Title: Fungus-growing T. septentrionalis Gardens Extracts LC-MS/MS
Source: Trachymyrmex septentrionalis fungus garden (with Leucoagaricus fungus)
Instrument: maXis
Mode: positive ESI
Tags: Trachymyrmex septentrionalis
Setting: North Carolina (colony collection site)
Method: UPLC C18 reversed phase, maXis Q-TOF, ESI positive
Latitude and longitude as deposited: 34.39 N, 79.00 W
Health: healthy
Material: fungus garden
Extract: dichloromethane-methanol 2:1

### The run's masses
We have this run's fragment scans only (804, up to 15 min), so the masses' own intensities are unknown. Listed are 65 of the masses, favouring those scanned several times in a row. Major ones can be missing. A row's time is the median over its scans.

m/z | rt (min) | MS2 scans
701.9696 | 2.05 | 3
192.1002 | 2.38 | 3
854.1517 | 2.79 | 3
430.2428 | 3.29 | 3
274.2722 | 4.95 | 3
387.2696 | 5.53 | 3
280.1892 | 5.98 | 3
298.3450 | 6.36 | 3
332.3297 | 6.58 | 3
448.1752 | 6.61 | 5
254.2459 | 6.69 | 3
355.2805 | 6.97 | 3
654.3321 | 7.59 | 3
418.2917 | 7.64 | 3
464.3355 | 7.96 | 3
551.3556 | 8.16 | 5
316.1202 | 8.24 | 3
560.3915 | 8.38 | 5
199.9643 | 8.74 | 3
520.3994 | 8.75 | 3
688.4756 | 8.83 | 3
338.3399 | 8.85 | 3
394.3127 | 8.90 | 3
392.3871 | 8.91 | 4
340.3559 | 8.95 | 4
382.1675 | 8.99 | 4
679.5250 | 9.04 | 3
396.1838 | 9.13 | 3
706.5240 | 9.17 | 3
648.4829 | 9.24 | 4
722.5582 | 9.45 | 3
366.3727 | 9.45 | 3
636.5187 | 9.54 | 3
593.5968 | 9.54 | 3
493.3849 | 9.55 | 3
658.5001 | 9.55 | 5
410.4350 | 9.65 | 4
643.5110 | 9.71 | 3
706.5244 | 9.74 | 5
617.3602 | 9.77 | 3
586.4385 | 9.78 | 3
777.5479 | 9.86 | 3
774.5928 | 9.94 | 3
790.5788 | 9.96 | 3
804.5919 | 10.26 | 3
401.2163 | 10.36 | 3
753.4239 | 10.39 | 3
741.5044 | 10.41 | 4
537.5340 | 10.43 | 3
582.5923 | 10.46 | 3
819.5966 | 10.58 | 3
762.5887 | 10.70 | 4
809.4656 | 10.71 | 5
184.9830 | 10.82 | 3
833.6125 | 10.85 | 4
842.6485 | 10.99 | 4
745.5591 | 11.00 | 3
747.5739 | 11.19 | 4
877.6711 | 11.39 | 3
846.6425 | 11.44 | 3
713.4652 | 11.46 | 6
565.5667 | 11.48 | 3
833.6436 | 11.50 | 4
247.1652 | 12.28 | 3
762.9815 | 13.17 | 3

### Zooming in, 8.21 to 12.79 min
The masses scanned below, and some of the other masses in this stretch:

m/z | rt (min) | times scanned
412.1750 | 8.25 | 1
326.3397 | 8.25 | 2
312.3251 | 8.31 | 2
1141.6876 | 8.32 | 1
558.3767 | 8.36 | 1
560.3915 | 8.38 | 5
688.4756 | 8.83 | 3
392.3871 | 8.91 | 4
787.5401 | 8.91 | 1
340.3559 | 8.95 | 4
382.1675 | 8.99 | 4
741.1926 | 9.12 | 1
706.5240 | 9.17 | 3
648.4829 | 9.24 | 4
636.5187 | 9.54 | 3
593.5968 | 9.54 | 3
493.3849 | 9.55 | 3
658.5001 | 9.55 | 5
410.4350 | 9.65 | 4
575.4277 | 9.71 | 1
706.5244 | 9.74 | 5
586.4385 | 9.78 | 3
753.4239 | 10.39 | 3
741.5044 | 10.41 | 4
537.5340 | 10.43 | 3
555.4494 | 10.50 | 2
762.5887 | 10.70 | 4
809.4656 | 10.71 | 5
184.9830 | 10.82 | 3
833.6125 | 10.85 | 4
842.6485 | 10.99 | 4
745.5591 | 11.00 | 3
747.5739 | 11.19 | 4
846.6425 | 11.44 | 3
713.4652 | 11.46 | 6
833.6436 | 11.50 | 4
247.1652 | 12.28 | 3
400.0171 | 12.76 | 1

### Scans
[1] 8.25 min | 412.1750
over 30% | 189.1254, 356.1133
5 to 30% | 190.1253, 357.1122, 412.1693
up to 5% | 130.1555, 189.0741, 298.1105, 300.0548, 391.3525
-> Reads as metal adduct ion. Confidence 0.54.

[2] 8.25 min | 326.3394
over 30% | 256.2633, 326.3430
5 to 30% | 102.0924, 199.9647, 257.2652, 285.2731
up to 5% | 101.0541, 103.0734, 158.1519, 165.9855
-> Tentatively amylamine-C16:0, CCCCCCCCCCCCCCCC(=O)NCCCCC or a related isomer (C21H43NO, [M+H]+). Confidence 0.65.
Fragment ions: m/z 102.0924 C5H12NO+; m/z 256.2633 C16H34NO+ (C5H10 lost); m/z 326.3430 C21H44NO+ precursor

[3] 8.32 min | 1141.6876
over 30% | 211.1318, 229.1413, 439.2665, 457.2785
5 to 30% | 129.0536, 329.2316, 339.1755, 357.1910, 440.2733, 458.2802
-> Likely formula C60H100O20 ([M+H]+, ion C60H101O20+). Confidence 0.74.
Fragment ions: m/z 129.0536 C6H9O3+; m/z 211.1318 C12H19O3+; m/z 329.2316 C18H33O5+; m/z 339.1755 C25H23O+; m/z 357.1910 C18H29O7+; m/z 440.2733 C31H36O2+•; m/z 457.2785 C24H41O8+

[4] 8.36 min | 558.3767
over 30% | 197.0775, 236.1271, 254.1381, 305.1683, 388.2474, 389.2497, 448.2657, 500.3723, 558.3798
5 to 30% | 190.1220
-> Unknown.

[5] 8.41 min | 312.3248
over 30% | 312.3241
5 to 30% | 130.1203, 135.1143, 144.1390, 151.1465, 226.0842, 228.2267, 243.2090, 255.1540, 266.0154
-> Ion formula C20H42NO+; adduct and structure open. This scan alone may not settle the call.

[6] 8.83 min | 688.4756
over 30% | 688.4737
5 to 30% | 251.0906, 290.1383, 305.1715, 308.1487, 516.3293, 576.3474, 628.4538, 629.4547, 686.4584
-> Mass differences fit C2H4O2 to 628.4538.

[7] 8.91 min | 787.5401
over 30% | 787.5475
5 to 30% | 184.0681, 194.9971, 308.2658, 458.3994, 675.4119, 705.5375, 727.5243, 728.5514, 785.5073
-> Mass differences fit C2H4O2 to 727.5243.

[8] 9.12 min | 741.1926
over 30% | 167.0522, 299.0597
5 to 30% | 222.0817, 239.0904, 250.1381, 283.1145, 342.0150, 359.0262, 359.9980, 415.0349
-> Reads as siloxane background ion. This scan alone may not settle the call. Confidence 0.93.

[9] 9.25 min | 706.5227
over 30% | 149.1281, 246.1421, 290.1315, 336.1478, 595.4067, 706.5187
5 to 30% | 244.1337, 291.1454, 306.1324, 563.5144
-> Fragments with one fitting formula: 149.1281 C6H17N2O2+.

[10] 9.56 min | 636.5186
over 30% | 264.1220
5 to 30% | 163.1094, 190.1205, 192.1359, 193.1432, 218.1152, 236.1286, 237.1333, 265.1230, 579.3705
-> Candidate ion formulas, none certain: C38H70NO6+ 0.51. If right, neutral C38H66O6, [M+NH4]+. Under C38H70NO6+: peaks explained: 264.1220 C14H18NO4+, 236.1286 C13H18NO3+, 193.1432 C9H21O4+.

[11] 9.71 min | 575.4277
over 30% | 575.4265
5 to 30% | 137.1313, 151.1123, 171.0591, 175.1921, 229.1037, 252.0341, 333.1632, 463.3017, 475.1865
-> Best ion formula, uncertain: C33H60NaO6+. This scan alone may not settle the call.

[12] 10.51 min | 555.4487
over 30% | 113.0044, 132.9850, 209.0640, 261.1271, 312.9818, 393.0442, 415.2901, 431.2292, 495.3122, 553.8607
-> Best ion formula, uncertain: C31H65NaO4P+. This scan alone may not settle the call. Some main peaks are unassigned, so the spectrum may be mixed.

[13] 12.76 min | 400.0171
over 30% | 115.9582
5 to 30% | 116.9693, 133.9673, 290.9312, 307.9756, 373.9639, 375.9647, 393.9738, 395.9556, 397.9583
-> Not annotated.

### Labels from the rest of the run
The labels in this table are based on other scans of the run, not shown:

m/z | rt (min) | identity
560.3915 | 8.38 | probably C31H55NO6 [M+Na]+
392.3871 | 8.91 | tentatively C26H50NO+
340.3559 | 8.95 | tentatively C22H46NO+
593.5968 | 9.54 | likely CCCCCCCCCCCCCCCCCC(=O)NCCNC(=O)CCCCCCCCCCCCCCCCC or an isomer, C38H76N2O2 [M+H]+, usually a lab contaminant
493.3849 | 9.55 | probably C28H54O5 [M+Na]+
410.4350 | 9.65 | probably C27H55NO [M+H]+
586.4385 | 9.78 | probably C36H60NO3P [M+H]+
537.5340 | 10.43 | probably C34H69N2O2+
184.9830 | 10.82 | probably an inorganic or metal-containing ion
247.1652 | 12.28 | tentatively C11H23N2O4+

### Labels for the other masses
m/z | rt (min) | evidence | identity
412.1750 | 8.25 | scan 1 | probably a metal adduct ion
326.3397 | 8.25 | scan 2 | tentatively amylamine-C16:0 or an isomer, C21H43NO [M+H]+, usually a lab contaminant
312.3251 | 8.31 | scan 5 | probably C20H42NO+
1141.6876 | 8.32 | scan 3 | probably C60H100O20 [M+H]+
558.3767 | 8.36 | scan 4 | not assigned
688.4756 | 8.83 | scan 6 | not assigned
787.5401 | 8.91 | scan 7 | not assigned
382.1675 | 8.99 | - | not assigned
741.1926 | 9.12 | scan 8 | probably a siloxane background ion
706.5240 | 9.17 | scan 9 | not assigned
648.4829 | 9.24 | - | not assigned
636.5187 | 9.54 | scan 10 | not assigned
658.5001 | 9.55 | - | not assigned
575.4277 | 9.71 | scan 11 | tentatively C33H60NaO6+
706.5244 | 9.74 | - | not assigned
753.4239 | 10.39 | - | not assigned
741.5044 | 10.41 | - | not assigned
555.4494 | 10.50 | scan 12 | tentatively C31H65NaO4P+ (the spectrum may be mixed)
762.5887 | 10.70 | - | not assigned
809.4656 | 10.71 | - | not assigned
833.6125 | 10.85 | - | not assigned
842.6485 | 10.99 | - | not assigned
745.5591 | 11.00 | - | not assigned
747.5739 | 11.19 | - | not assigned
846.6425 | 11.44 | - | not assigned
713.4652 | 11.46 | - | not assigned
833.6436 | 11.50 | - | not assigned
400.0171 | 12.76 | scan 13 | not assigned